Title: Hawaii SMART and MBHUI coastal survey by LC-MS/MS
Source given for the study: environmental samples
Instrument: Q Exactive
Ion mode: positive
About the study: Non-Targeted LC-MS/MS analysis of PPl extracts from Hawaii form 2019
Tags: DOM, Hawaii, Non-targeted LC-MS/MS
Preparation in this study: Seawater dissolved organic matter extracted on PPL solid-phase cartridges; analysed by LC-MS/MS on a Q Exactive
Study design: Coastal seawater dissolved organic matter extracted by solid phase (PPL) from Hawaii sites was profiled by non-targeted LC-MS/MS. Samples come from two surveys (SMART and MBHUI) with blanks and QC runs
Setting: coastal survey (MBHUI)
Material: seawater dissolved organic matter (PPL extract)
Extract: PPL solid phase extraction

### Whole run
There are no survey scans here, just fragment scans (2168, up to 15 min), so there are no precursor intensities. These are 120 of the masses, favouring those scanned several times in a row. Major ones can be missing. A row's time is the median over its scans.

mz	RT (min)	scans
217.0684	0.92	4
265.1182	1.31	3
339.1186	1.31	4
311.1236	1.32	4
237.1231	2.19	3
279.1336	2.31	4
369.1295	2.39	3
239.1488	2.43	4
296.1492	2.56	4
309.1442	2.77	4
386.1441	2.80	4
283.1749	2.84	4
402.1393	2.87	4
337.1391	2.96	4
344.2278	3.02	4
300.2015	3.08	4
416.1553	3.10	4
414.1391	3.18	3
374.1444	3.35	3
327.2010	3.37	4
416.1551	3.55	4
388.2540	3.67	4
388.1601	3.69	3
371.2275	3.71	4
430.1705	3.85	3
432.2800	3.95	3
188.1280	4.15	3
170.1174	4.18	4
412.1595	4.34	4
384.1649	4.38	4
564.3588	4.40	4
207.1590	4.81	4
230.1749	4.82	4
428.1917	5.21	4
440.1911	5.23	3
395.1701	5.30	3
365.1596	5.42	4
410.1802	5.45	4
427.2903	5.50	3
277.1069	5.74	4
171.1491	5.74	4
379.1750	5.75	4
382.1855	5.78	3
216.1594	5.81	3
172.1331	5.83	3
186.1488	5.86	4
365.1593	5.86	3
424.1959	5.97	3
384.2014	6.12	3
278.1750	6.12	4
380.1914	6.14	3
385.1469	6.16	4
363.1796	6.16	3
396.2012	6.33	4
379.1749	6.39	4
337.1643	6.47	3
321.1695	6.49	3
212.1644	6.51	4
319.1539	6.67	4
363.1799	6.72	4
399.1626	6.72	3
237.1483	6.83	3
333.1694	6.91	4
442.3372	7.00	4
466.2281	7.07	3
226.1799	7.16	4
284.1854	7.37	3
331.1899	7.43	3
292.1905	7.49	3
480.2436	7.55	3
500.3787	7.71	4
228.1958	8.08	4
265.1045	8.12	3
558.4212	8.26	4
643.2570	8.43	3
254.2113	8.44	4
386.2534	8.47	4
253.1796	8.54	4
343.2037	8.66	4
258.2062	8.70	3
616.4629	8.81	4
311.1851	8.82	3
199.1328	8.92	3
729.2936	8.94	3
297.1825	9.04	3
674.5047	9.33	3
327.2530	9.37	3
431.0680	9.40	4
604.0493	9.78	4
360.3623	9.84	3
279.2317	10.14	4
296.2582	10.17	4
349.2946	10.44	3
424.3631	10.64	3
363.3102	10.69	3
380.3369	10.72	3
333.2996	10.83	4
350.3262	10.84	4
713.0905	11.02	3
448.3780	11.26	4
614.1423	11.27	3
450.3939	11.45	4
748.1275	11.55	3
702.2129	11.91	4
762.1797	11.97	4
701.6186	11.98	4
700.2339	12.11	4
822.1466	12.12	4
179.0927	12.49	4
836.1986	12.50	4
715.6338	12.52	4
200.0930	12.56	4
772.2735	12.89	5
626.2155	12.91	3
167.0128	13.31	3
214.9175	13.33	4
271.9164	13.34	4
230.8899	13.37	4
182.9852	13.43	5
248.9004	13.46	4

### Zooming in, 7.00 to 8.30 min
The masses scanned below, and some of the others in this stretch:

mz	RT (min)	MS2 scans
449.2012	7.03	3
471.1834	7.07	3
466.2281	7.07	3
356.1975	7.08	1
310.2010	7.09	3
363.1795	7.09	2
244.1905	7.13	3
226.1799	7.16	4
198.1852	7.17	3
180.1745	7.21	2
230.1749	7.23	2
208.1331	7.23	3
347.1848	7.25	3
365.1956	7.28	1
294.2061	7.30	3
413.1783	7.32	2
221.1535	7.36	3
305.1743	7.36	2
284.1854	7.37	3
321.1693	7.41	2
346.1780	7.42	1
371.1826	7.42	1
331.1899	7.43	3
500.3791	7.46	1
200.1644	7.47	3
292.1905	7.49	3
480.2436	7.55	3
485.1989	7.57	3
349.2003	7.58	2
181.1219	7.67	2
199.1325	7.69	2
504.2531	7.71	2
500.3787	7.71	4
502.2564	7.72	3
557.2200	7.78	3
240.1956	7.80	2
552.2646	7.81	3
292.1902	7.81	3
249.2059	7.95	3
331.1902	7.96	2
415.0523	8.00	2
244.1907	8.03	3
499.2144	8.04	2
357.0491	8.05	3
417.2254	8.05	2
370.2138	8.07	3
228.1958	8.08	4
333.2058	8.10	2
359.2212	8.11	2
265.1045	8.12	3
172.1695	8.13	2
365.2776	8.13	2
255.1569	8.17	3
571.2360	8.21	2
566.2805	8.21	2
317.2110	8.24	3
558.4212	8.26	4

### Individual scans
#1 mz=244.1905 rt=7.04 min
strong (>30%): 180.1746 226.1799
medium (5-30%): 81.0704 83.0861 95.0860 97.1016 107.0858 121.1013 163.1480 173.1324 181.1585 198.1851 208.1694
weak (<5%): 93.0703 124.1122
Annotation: Likely formula C13H25NO3 ([M+H]+, ion C13H26NO3+). (p = 0.99). Class: Fatty Acyls.
Structure candidates for C13H25NO3 [M+H]+, most likely first:
13-amino-13-oxotridecanoic acid, NC(=O)CCCCCCCCCCCC(=O)O (in silico): 0.21
something else: 0.79
Assigned peaks:
226.1799 C13H24NO2+ (H2O lost)
208.1694 C13H22NO+ (2 H2O lost)
198.1851 C12H24NO+ (CH2O2 lost)
181.1585 C12H21O+ (CH5NO2 lost)
180.1746 C12H22N+ (CH2O2 + H2O lost)
173.1324 C13H17+
163.1480 C12H19+
121.1013 C9H13+
107.0858 C8H11+
97.1016 C7H13+ (C6H13NO3 lost)
95.0860 C7H11+ (C6H15NO3 lost)
93.0703 C7H9+
83.0861 C6H11+ (C7H15NO3 lost)
81.0704 C6H9+ (C7H17NO3 lost)

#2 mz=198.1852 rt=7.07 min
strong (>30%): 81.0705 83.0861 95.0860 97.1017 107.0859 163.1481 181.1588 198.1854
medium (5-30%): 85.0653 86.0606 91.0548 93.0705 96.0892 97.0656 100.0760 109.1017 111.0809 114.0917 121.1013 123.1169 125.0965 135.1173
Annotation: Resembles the [M+H-H2O]+ spectrum of 3-hydroxylauric acid (CCCCCCCCCC(O)CC(=O)O, m/z 199.1693); the precursor differs by +HN -O. That gives C12H24NO+. Reads as O replaced by NH (such as acid to amide).
Assigned peaks:
198.1854 C12H24NO+ (precursor)
181.1588 C12H21O+ (NH3 lost)
163.1481 C12H19+ (H2O + NH3 lost)
135.1173 C10H15+
125.0965 C8H13O+ (C4H11N lost)
123.1169 C9H15+ (C3H9NO lost)
121.1013 C9H13+
114.0917 C6H12NO+ (C6H12 lost)
111.0809 C7H11O+ (C5H13N lost)
109.1017 C8H13+ (C4H11NO lost)
107.0859 C8H11+
100.0760 C5H10NO+ (C7H14 lost)
97.1017 C7H13+ (C5H11NO lost)
97.0656 C6H9O+ (C6H15N lost)
95.0860 C7H11+ (C5H13NO lost)
93.0705 C7H9+
86.0606 C4H8NO+ (C8H16 lost)
85.0653 C5H9O+ (C7H15N lost)
83.0861 C6H11+ (C6H13NO lost)
81.0705 C6H9+ (C6H15NO lost)

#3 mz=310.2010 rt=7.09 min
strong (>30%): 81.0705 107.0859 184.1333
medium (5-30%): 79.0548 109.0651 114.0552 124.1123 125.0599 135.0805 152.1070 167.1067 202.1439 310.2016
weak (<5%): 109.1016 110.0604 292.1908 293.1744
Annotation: Ion formula C17H28NO4+; adduct and structure open. (p = 1.00).
Assigned peaks:
310.2016 C17H28NO4+ (precursor)
202.1439 C10H20NO3+ (C7H8O lost)
184.1333 C10H18NO2+ (C7H10O2 lost)
167.1067 C10H15O2+ (C7H13NO2 lost)
152.1070 C9H14NO+ (C8H14O3 lost)
135.0805 C9H11O+ (C8H17NO3 lost)
125.0599 C7H9O2+ (C10H19NO2 lost)
124.1123 C8H14N+ (C9H14O4 lost)
114.0552 C5H8NO2+ (C12H20O2 lost)
110.0604 C6H8NO+
109.0651 C7H9O+
107.0859 C8H11+
81.0705 C6H9+
79.0548 C6H7+

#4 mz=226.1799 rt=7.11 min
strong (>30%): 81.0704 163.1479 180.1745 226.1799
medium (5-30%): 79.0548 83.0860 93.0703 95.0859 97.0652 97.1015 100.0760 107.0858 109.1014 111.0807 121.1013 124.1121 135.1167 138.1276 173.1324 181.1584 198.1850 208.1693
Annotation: Comes out with scan 1, and together they fit one molecule, C13H25NO3, as [M+H]+ there and [M+H-H2O]+ here. The ion is then C13H24NO2+.
Structure candidates, most likely first:
13-amino-13-oxotridecanoic acid, NC(=O)CCCCCCCCCCCC(=O)O as [M+H-H2O]+ (in silico): 0.09
azacyclotetradecane-2,14-dione, O=C1CCCCCCCCCCCC(=O)N1 as [M+H]+: 0.03
12-(methylamino)-12-oxododecanoic acid, CNC(=O)CCCCCCCCCCC(=O)O as [M+H-H2O]+: 0.03
something else: 0.85
Assigned peaks:
226.1799 C13H24NO2+ (precursor)
208.1693 C13H22NO+ (H2O lost)
198.1850 C12H24NO+ (CO lost)
181.1584 C12H21O+ (CH3NO lost)
180.1745 C12H22N+ (CH2O2 lost)
173.1324 C13H17+ (2 H2O + NH3 lost)
163.1479 C12H19+ (CH5NO2 lost)
138.1276 C9H16N+ (C4H8O2 lost)
135.1167 C10H15+ (C3H9NO2 lost)
124.1121 C8H14N+ (C5H10O2 lost)
121.1013 C9H13+ (C4H11NO2 lost)
111.0807 C7H11O+ (C6H13NO lost)
109.1014 C8H13+ (C5H11NO2 lost)
107.0858 C8H11+ (C5H13NO2 lost)
100.0760 C5H10NO+ (C8H14O lost)
97.1015 C7H13+ (C6H11NO2 lost)
97.0652 C6H9O+ (C7H15NO lost)
95.0859 C7H11+ (C6H13NO2 lost)
93.0703 C7H9+ (C6H15NO2 lost)
83.0860 C6H11+ (C7H13NO2 lost)
81.0704 C6H9+ (C7H15NO2 lost)
79.0548 C6H7+ (C7H17NO2 lost)

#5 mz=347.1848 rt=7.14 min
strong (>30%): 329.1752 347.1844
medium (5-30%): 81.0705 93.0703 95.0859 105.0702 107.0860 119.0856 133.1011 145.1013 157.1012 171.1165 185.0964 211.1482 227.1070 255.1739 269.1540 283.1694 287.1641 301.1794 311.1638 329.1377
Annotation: Ion formula C20H27O5+; adduct and structure open. (p = 0.99).
Assigned peaks:
347.1844 C20H27O5+ (precursor)
329.1752 C20H25O4+ (H2O lost)
287.1641 C18H23O3+ (C2H4O2 lost)
283.1694 C19H23O2+ (CH2O2 + H2O lost)
269.1540 C18H21O2+ (C2H6O3 lost)
227.1070 C15H15O2+ (C5H12O3 lost)
211.1482 C16H19+ (C4H8O5 lost)
185.0964 C13H13O+ (C7H14O4 lost)
171.1165 C13H15+ (C7H12O5 lost)
157.1012 C12H13+ (C8H14O5 lost)
145.1013 C11H13+
133.1011 C10H13+
119.0856 C9H11+
107.0860 C8H11+
105.0702 C8H9+
95.0859 C7H11+
93.0703 C7H9+
81.0705 C6H9+

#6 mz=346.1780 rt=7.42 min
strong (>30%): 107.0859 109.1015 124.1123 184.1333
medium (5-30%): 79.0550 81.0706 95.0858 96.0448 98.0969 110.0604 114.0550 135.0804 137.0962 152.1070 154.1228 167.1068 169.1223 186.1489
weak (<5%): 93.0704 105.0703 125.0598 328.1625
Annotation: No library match. Formula: undetermined. Fragments with one fitting formula: 154.1228 C9H16NO+, 152.1070 C9H14NO+, 137.0962 C9H13O+, 135.0804 C9H11O+, 124.1123 C8H14N+, 114.0550 C5H8NO2+, 110.0604 C6H8NO+, 109.1015 C8H13+, 107.0859 C8H11+, 98.0969 C6H12N+, 96.0448 C5H6NO+, 95.0858 C7H11+, 81.0706 C6H9+, 79.0550 C6H7+.

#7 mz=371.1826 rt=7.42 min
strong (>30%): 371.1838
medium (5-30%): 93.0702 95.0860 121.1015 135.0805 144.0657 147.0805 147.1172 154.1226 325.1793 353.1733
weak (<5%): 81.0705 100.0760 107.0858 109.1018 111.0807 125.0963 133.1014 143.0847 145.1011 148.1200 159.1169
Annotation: Ion formula probably C20H28NaO5+. (p = 0.84).
Assigned peaks:
371.1838 C20H28NaO5+ (precursor)
353.1733 C20H26NaO4+ (H2O lost)
325.1793 C19H26NaO3+ (CH2O2 lost)
159.1169 C12H15+
147.1172 C11H15+
147.0805 C10H11O+
145.1011 C11H13+
135.0805 C9H11O+
133.1014 C10H13+
125.0963 C8H13O+
121.1015 C9H13+
111.0807 C7H11O+
109.1018 C8H13+
107.0858 C8H11+
95.0860 C7H11+
93.0702 C7H9+
81.0705 C6H9+

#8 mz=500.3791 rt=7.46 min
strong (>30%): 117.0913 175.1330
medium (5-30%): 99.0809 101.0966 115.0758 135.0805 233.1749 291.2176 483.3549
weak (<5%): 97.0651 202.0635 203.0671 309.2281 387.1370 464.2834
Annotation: Likely PPG (8), CC(O)COC(C)COC(C)COC(C)COC(C)COC(C)COC(C)COC(C)CO (C24H50O9, [M+NH4]+). (p = 0.75). Class: Organooxygen compounds.
Structure candidates for C24H50O9 [M+NH4]+, most likely first:
PPG (8), CC(O)COC(C)COC(C)COC(C)COC(C)COC(C)COC(C)COC(C)CO: 0.75
OCCCOCCCOCCCOCCCOCCCOCCCOCCCOCCCO: 0.05
CC(O)COC(C)COC(C)COC(C)COCC(C)OCC(C)OCC(C)OCC(C)O: 0.04
something else: 0.16
Assigned peaks:
483.3549 C24H51O9+ (NH3 lost)
233.1749 C12H25O4+
175.1330 C9H19O3+
135.0805 C9H11O+
117.0913 C6H13O2+
115.0758 C6H11O2+
101.0966 C6H13O+
99.0809 C6H11O+

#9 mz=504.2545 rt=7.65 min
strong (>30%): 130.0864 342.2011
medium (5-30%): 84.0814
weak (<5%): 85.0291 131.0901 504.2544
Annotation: Ion formula probably C26H38N3O5S+. (p = 0.64).
Assigned peaks:
504.2544 C26H38N3O5S+ (precursor)
342.2011 C20H28N3S+ (C6H10O5 lost)
130.0864 C6H12NO2+
84.0814 C5H10N+

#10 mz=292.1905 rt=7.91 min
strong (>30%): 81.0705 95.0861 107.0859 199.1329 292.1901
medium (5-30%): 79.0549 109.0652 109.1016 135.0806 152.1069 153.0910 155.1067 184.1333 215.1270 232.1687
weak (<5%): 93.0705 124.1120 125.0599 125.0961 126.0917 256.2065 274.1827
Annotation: Ion formula C17H26NO3+; adduct and structure open. (p = 0.97).
Assigned peaks:
292.1901 C17H26NO3+ (precursor)
199.1329 C11H19O3+ (C6H7N lost)
184.1333 C10H18NO2+ (C7H8O lost)
155.1067 C9H15O2+ (C8H11NO lost)
153.0910 C9H13O2+ (C8H13NO lost)
152.1069 C9H14NO+ (C8H12O2 lost)
135.0806 C9H11O+ (C8H15NO2 lost)
126.0917 C7H12NO+ (C10H14O2 lost)
125.0961 C8H13O+ (C9H13NO2 lost)
125.0599 C7H9O2+ (C10H17NO lost)
124.1120 C8H14N+ (C9H12O3 lost)
109.1016 C8H13+ (C9H13NO3 lost)
109.0652 C7H9O+ (C10H17NO2 lost)
107.0859 C8H11+ (C9H15NO3 lost)
95.0861 C7H11+ (C10H15NO3 lost)
93.0705 C7H9+ (C10H17NO3 lost)
81.0705 C6H9+
79.0549 C6H7+

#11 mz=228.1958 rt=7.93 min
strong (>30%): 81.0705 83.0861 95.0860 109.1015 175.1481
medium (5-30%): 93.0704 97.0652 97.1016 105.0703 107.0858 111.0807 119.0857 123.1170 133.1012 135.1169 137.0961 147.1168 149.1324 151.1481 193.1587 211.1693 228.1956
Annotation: Ion formula C13H26NO2+; adduct and structure open. (p = 1.00). Class: Fatty Acyls.
Assigned peaks:
228.1956 C13H26NO2+ (precursor)
211.1693 C13H23O2+ (NH3 lost)
193.1587 C13H21O+ (H2O + NH3 lost)
175.1481 C13H19+ (2 H2O + NH3 lost)
151.1481 C11H19+ (C2H7NO2 lost)
149.1324 C11H17+
147.1168 C11H15+
135.1169 C10H15+
133.1012 C10H13+
123.1170 C9H15+ (C4H11NO2 lost)
119.0857 C9H11+
111.0807 C7H11O+ (C6H15NO lost)
109.1015 C8H13+ (C5H13NO2 lost)
107.0858 C8H11+
105.0703 C8H9+
97.1016 C7H13+ (C6H13NO2 lost)
97.0652 C6H9O+ (C7H17NO lost)
95.0860 C7H11+ (C6H15NO2 lost)
93.0704 C7H9+
83.0861 C6H11+ (C7H15NO2 lost)
81.0705 C6H9+ (C7H17NO2 lost)

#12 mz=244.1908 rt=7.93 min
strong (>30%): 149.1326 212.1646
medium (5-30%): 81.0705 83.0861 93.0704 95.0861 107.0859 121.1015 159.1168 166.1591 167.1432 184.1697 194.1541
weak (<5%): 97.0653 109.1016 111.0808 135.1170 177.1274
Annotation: Likely formula C13H25NO3 ([M+H]+, ion C13H26NO3+). (p = 1.00). Class: Fatty Acyls.
Assigned peaks:
212.1646 C12H22NO2+ (CH4O lost)
194.1541 C12H20NO+
184.1697 C11H22NO+ (C2H4O2 lost)
177.1274 C12H17O+
167.1432 C11H19O+ (C2H7NO2 lost)
166.1591 C11H20N+ (C2H6O3 lost)
159.1168 C12H15+
149.1326 C11H17+
135.1170 C10H15+
121.1015 C9H13+
111.0808 C7H11O+ (C6H15NO2 lost)
107.0859 C8H11+
97.0653 C6H9O+ (C7H17NO2 lost)
95.0861 C7H11+ (C6H15NO3 lost)
93.0704 C7H9+
83.0861 C6H11+ (C7H15NO3 lost)
81.0705 C6H9+ (C7H17NO3 lost)

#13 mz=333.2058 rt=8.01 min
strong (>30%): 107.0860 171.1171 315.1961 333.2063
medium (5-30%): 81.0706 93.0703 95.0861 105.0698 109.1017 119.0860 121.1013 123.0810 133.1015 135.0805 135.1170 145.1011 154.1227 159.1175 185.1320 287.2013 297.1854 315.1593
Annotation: Ion formula C20H29O4+; adduct and structure open. (p = 1.00).
Assigned peaks:
333.2063 C20H29O4+ (precursor)
315.1961 C20H27O3+ (H2O lost)
297.1854 C20H25O2+ (2 H2O lost)
287.2013 C19H27O2+ (CH2O2 lost)
185.1320 C14H17+ (C6H12O4 lost)
171.1171 C13H15+ (C7H14O4 lost)
159.1175 C12H15+ (C8H14O4 lost)
145.1011 C11H13+ (C9H16O4 lost)
135.1170 C10H15+ (C10H14O4 lost)
135.0805 C9H11O+ (C11H18O3 lost)
133.1015 C10H13+
123.0810 C8H11O+
121.1013 C9H13+
119.0860 C9H11+
109.1017 C8H13+
107.0860 C8H11+
105.0698 C8H9+
95.0861 C7H11+
93.0703 C7H9+
81.0706 C6H9+

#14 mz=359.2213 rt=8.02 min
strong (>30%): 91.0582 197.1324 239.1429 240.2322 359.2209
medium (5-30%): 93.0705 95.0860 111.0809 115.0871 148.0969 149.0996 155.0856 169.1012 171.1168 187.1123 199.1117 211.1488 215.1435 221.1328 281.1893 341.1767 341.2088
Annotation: Ion formula C22H31O4+; adduct and structure open. (p = 0.97).
Assigned peaks:
359.2209 C22H31O4+ (precursor)
239.1429 C17H19O+ (C5H12O3 lost)
215.1435 C15H19O+ (C7H12O3 lost)
211.1488 C16H19+ (C6H12O4 lost)
199.1117 C14H15O+ (C8H16O3 lost)
197.1324 C15H17+ (C7H14O4 lost)
187.1123 C13H15O+ (C9H16O3 lost)
171.1168 C13H15+ (C9H16O4 lost)
169.1012 C13H13+ (C9H18O4 lost)
155.0856 C12H11+
111.0809 C7H11O+
95.0860 C7H11+
93.0705 C7H9+

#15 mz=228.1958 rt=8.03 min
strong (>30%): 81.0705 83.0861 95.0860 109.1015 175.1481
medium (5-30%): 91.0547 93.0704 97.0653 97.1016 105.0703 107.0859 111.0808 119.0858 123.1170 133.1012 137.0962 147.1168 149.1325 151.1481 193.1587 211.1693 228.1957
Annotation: Ion formula C13H26NO2+; adduct and structure open. (p = 1.00). Class: Fatty Acyls.
Assigned peaks:
228.1957 C13H26NO2+ (precursor)
211.1693 C13H23O2+ (NH3 lost)
193.1587 C13H21O+ (H2O + NH3 lost)
175.1481 C13H19+ (2 H2O + NH3 lost)
151.1481 C11H19+ (C2H7NO2 lost)
149.1325 C11H17+
147.1168 C11H15+
133.1012 C10H13+
123.1170 C9H15+ (C4H11NO2 lost)
119.0858 C9H11+
111.0808 C7H11O+ (C6H15NO lost)
109.1015 C8H13+ (C5H13NO2 lost)
107.0859 C8H11+
105.0703 C8H9+
97.1016 C7H13+ (C6H13NO2 lost)
97.0653 C6H9O+ (C7H17NO lost)
95.0860 C7H11+ (C6H15NO2 lost)
93.0704 C7H9+
91.0547 C7H7+
83.0861 C6H11+ (C7H15NO2 lost)
81.0705 C6H9+ (C7H17NO2 lost)

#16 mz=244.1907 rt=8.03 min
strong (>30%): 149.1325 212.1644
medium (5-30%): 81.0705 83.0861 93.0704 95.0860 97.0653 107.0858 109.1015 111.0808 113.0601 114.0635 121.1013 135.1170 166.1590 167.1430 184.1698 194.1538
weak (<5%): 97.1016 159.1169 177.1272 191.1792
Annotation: Likely formula C13H25NO3 ([M+H]+, ion C13H26NO3+). (p = 0.99). Class: Fatty Acyls.
Assigned peaks:
212.1644 C12H22NO2+ (CH4O lost)
194.1538 C12H20NO+
184.1698 C11H22NO+ (C2H4O2 lost)
167.1430 C11H19O+ (C2H7NO2 lost)
166.1590 C11H20N+ (C2H6O3 lost)
159.1169 C12H15+
149.1325 C11H17+
135.1170 C10H15+
121.1013 C9H13+
113.0601 C6H9O2+ (C7H17NO lost)
111.0808 C7H11O+ (C6H15NO2 lost)
109.1015 C8H13+ (C5H13NO3 lost)
107.0858 C8H11+
97.0653 C6H9O+ (C7H17NO2 lost)
95.0860 C7H11+ (C6H15NO3 lost)
93.0704 C7H9+
83.0861 C6H11+ (C7H15NO3 lost)
81.0705 C6H9+ (C7H17NO3 lost)

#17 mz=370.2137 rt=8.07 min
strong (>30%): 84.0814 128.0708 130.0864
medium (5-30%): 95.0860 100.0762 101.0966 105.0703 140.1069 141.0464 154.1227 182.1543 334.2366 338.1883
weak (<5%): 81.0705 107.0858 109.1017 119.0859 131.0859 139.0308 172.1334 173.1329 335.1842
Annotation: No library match. Ranked ion formulas (unconfirmed): C19H33NO4P+ 0.18. Neutral losses: CH4O to 338.1883. Fragments with one fitting formula: 154.1227 C9H16NO+, 130.0864 C6H12NO2+, 128.0708 C6H10NO2+, 105.0703 C8H9+, 101.0966 C6H13O+, 100.0762 C5H10NO+, 95.0860 C7H11+, 84.0814 C5H10N+.

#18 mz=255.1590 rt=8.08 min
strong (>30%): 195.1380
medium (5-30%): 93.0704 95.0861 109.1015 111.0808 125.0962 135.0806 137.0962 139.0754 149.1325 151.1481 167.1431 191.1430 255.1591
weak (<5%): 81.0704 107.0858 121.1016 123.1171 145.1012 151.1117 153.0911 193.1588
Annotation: Ion formula C14H23O4+; adduct and structure open. (p = 0.99).
Assigned peaks:
255.1591 C14H23O4+ (precursor)
195.1380 C12H19O2+ (C2H4O2 lost)
191.1430 C13H19O+ (CH2O2 + H2O lost)
167.1431 C11H19O+ (C3H4O3 lost)
151.1481 C11H19+ (C3H4O4 lost)
149.1325 C11H17+ (C3H6O4 lost)
145.1012 C11H13+
139.0754 C8H11O2+ (C6H12O2 lost)
137.0962 C9H13O+ (C5H10O3 lost)
135.0806 C9H11O+ (C5H12O3 lost)
125.0962 C8H13O+ (C6H10O3 lost)
121.1016 C9H13+ (C5H10O4 lost)
111.0808 C7H11O+ (C7H12O3 lost)
109.1015 C8H13+ (C6H10O4 lost)
107.0858 C8H11+ (C6H12O4 lost)
95.0861 C7H11+ (C7H12O4 lost)
93.0704 C7H9+ (C7H14O4 lost)

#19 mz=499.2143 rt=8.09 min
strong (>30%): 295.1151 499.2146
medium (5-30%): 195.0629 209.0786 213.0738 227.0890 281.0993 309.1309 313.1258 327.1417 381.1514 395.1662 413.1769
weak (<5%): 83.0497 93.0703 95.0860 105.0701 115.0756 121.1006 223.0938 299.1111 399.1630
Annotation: Likely formula C22H36O11 ([M+Na]+, ion C22H36NaO11+). (p = 0.98).
Assigned peaks:
499.2146 C22H36NaO11+ (precursor)
399.1630 C17H28NaO9+ (C5H8O2 lost)
327.1417 C14H24NaO7+ (C8H12O4 lost)
313.1258 C13H22NaO7+ (C9H14O4 lost)
309.1309 C14H22NaO6+ (C8H14O5 lost)
299.1111 C12H20NaO7+
295.1151 C13H20NaO6+
227.0890 C9H16NaO5+
223.0938 C10H16NaO4+
213.0738 C8H14NaO5+
209.0786 C9H14NaO4+
195.0629 C8H12NaO4+
121.1006 C9H13+
115.0756 C6H11O2+
105.0701 C8H9+
95.0860 C7H11+
93.0703 C7H9+
83.0497 C5H7O+

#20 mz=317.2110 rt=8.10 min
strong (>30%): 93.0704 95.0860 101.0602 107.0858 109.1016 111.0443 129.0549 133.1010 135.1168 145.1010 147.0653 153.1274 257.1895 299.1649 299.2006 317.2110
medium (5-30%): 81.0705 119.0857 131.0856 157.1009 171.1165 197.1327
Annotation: Ion formula C20H29O3+; adduct and structure open. (p = 0.99).
Assigned peaks:
317.2110 C20H29O3+ (precursor)
299.2006 C20H27O2+ (H2O lost)
197.1327 C15H17+ (C5H12O3 lost)
171.1165 C13H15+ (C7H14O3 lost)
157.1009 C12H13+ (C8H16O3 lost)
153.1274 C10H17O+ (C10H12O2 lost)
145.1010 C11H13+ (C9H16O3 lost)
135.1168 C10H15+ (C10H14O3 lost)
133.1010 C10H13+ (C10H16O3 lost)
131.0856 C10H11+ (C10H18O3 lost)
129.0549 C6H9O3+ (C14H20 lost)
119.0857 C9H11+ (C11H18O3 lost)
111.0443 C6H7O2+
109.1016 C8H13+
107.0858 C8H11+
101.0602 C5H9O2+
95.0860 C7H11+
93.0704 C7H9+
81.0705 C6H9+

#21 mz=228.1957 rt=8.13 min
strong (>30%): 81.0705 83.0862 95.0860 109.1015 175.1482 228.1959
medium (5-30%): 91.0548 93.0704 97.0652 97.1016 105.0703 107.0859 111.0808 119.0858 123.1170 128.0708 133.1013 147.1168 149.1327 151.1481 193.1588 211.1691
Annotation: Ion formula C13H26NO2+; adduct and structure open. (p = 1.00). Class: Fatty Acyls.
Assigned peaks:
228.1959 C13H26NO2+ (precursor)
211.1691 C13H23O2+ (NH3 lost)
193.1588 C13H21O+ (H2O + NH3 lost)
175.1482 C13H19+ (2 H2O + NH3 lost)
151.1481 C11H19+ (C2H7NO2 lost)
149.1327 C11H17+
147.1168 C11H15+
133.1013 C10H13+
128.0708 C6H10NO2+ (C7H16 lost)
123.1170 C9H15+ (C4H11NO2 lost)
119.0858 C9H11+
111.0808 C7H11O+ (C6H15NO lost)
109.1015 C8H13+ (C5H13NO2 lost)
107.0859 C8H11+
105.0703 C8H9+
97.1016 C7H13+ (C6H13NO2 lost)
97.0652 C6H9O+ (C7H17NO lost)
95.0860 C7H11+ (C6H15NO2 lost)
93.0704 C7H9+
91.0548 C7H7+
83.0862 C6H11+ (C7H15NO2 lost)
81.0705 C6H9+ (C7H17NO2 lost)

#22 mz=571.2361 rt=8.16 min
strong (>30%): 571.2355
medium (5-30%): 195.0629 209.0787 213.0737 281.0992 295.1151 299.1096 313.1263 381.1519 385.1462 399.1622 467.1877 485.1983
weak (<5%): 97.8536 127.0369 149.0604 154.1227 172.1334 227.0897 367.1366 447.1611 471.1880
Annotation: Likely formula C25H40O13 ([M+Na]+, ion C25H40NaO13+). (p = 0.99). Class: Carboxylic acids and derivatives.
Structure candidates for C25H40O13 [M+Na]+, most likely first:
COC(=O)CC(C)OC(=O)CC(C)OC(=O)CC(C)OC(=O)CC(C)OC(=O)CC(C)OC(=O)CC(C)O (in silico): 0.08
CCC(O)C(=O)OC(CC)C(=O)OC(CC)C(=O)OC(CC)C(=O)OC(CC)C(=O)OC(CC)C(=O)OC: 0.05
something else: 0.87
Assigned peaks:
571.2355 C25H40NaO13+ (precursor)
471.1880 C22H31O11+
381.1519 C17H26NaO8+ (C8H14O5 lost)
367.1366 C16H24NaO8+
313.1263 C13H22NaO7+
295.1151 C13H20NaO6+
227.0897 C9H16NaO5+
213.0737 C8H14NaO5+
209.0787 C9H14NaO4+
195.0629 C8H12NaO4+
127.0369 C4H8NaO3+

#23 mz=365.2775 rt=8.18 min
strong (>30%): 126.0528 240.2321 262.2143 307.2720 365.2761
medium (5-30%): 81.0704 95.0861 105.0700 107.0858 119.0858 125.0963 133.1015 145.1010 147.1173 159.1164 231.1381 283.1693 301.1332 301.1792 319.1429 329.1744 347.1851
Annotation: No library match. Formula: undetermined. Fragments with one fitting formula: 147.1173 C11H15+, 133.1015 C10H13+, 125.0963 C8H13O+, 119.0858 C9H11+, 107.0858 C8H11+, 105.0700 C8H9+, 95.0861 C7H11+, 81.0704 C6H9+.

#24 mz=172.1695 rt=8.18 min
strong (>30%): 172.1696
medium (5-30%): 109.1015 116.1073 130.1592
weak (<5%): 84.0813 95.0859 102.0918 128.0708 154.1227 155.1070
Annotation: Likely formula C10H21NO ([M+H]+, ion C10H22NO+). (p = 0.96).
Structure candidates for C10H21NO [M+H]+, most likely first:
N,N-Dibutylacetamide, CCCCN(CCCC)C(C)=O: 0.14
something else: 0.86
Assigned peaks:
172.1696 C10H22NO+ (precursor)
130.1592 C8H20N+ (C2H2O lost)
116.1073 C6H14NO+ (C4H8 lost)
109.1015 C8H13+
102.0918 C5H12NO+ (C5H10 lost)
84.0813 C5H10N+ (C5H12O lost)

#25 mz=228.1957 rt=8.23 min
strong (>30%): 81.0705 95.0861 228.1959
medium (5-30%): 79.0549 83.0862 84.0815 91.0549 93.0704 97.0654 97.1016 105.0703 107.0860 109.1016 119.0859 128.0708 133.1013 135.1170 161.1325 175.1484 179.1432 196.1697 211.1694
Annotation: Ion formula C13H26NO2+; adduct and structure open. (p = 1.00).
Assigned peaks:
228.1959 C13H26NO2+ (precursor)
211.1694 C13H23O2+ (NH3 lost)
196.1697 C12H22NO+ (CH4O lost)
179.1432 C12H19O+
175.1484 C13H19+ (2 H2O + NH3 lost)
161.1325 C12H17+
135.1170 C10H15+
133.1013 C10H13+
128.0708 C6H10NO2+ (C7H16 lost)
119.0859 C9H11+
109.1016 C8H13+ (C5H13NO2 lost)
107.0860 C8H11+
105.0703 C8H9+
97.1016 C7H13+ (C6H13NO2 lost)
97.0654 C6H9O+ (C7H17NO lost)
95.0861 C7H11+ (C6H15NO2 lost)
93.0704 C7H9+
91.0549 C7H7+
84.0815 C5H10N+ (C8H16O2 lost)
83.0862 C6H11+ (C7H15NO2 lost)
81.0705 C6H9+ (C7H17NO2 lost)
79.0549 C6H7+

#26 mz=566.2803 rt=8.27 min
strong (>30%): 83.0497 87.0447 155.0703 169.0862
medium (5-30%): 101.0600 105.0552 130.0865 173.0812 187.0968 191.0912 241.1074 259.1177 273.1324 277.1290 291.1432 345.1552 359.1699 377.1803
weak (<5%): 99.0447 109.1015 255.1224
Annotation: Comes out with scan 22, and together they fit one molecule, C25H40O13, as [M+Na]+ there and [M+NH4]+ here. That would make the ion C25H44NO13+.
Assigned peaks:
359.1699 C17H27O8+
345.1552 C16H25O8+
277.1290 C12H21O7+
259.1177 C12H19O6+
241.1074 C12H17O5+
191.0912 C8H15O5+
187.0968 C9H15O4+
173.0812 C8H13O4+
169.0862 C9H13O3+
155.0703 C8H11O3+
105.0552 C4H9O3+
101.0600 C5H9O2+
87.0447 C4H7O2+
83.0497 C5H7O+

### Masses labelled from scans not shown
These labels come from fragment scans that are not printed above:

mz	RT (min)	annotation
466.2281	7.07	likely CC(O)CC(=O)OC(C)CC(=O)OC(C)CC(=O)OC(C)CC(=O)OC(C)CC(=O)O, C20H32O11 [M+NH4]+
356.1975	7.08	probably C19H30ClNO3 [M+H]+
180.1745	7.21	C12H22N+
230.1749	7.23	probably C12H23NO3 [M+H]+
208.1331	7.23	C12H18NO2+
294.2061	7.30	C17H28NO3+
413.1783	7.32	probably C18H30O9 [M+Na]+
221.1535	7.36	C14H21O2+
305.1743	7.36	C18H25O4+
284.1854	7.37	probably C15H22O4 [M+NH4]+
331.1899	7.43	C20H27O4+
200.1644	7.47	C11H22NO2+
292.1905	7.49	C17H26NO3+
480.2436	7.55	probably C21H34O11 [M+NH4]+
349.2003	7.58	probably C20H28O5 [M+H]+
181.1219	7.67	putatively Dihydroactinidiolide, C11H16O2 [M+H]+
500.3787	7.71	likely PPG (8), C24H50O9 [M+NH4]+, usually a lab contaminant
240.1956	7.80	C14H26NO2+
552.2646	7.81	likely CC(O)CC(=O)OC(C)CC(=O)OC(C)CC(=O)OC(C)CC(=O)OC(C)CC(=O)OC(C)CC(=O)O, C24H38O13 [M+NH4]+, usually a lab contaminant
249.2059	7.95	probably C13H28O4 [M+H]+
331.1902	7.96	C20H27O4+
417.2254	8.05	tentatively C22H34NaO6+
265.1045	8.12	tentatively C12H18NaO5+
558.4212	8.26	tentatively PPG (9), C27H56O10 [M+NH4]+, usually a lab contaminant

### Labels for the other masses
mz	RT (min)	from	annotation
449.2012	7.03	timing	probably [M+H]+ of the molecule that gives 466.2281 (C20H32O11)
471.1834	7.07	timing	probably [M+Na]+ of the molecule that gives 466.2281 (C20H32O11)
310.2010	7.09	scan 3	C17H28NO4+
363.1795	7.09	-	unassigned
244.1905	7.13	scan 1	probably C13H25NO3 [M+H]+
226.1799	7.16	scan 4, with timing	probably [M+H-H2O]+ of the molecule that gives 244.1905 (C13H25NO3)
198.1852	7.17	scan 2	C12H24NO+
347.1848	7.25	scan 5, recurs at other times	C20H27O5+ (perhaps background, or a peak's tail)
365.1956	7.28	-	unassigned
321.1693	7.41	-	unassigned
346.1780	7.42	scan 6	unassigned
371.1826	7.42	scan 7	tentatively C20H28NaO5+
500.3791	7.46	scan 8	likely PPG (8), C24H50O9 [M+NH4]+, usually a lab contaminant
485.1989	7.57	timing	probably [M+Na]+ of the molecule that gives 480.2436 (C21H34O11)
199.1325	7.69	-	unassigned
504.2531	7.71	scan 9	tentatively C26H38N3O5S+
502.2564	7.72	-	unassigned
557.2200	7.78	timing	probably [M+Na]+ of the molecule that gives 552.2646 (C24H38O13), usually a lab contaminant
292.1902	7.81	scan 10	C17H26NO3+
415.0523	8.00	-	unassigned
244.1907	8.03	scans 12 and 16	probably C13H25NO3 [M+H]+
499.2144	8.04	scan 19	probably C22H36O11 [M+Na]+
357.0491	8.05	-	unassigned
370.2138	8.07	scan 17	unassigned
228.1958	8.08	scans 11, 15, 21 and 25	C13H26NO2+
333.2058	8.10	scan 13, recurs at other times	C20H29O4+ (perhaps background, or a peak's tail)
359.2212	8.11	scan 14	C22H31O4+
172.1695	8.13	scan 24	probably C10H21NO [M+H]+
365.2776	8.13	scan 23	unassigned
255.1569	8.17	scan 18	C14H23O4+
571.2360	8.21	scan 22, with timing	probably [M+Na]+ of the molecule that gives 566.2805 (C25H40O13)
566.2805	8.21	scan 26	probably C25H40O13 [M+NH4]+
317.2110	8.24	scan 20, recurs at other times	C20H29O3+ (perhaps background, or a peak's tail)

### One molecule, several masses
- At 7.07 min, 3 masses probably come from one molecule, likely CC(O)CC(=O)OC(C)CC(=O)OC(C)CC(=O)OC(C)CC(=O)OC(C)CC(=O)O (C20H32O11): 466.2281 [M+NH4]+, 449.2012 [M+H]+ and 471.1834 [M+Na]+.
- At 7.13 min, 2 masses probably come from one molecule, C13H25NO3: 244.1905 [M+H]+ and 226.1799 [M+H-H2O]+.
- At 7.55 min, 2 masses probably come from one molecule, C21H34O11: 480.2436 [M+NH4]+ and 485.1989 [M+Na]+.
- At 7.81 min, 2 masses probably come from one molecule, likely CC(O)CC(=O)OC(C)CC(=O)OC(C)CC(=O)OC(C)CC(=O)OC(C)CC(=O)OC(C)CC(=O)O (C24H38O13), usually a lab contaminant: 552.2646 [M+NH4]+ and 557.2200 [M+Na]+.
- At 8.21 min, 2 masses probably come from one molecule, C25H40O13: 566.2805 [M+NH4]+ and 571.2360 [M+Na]+.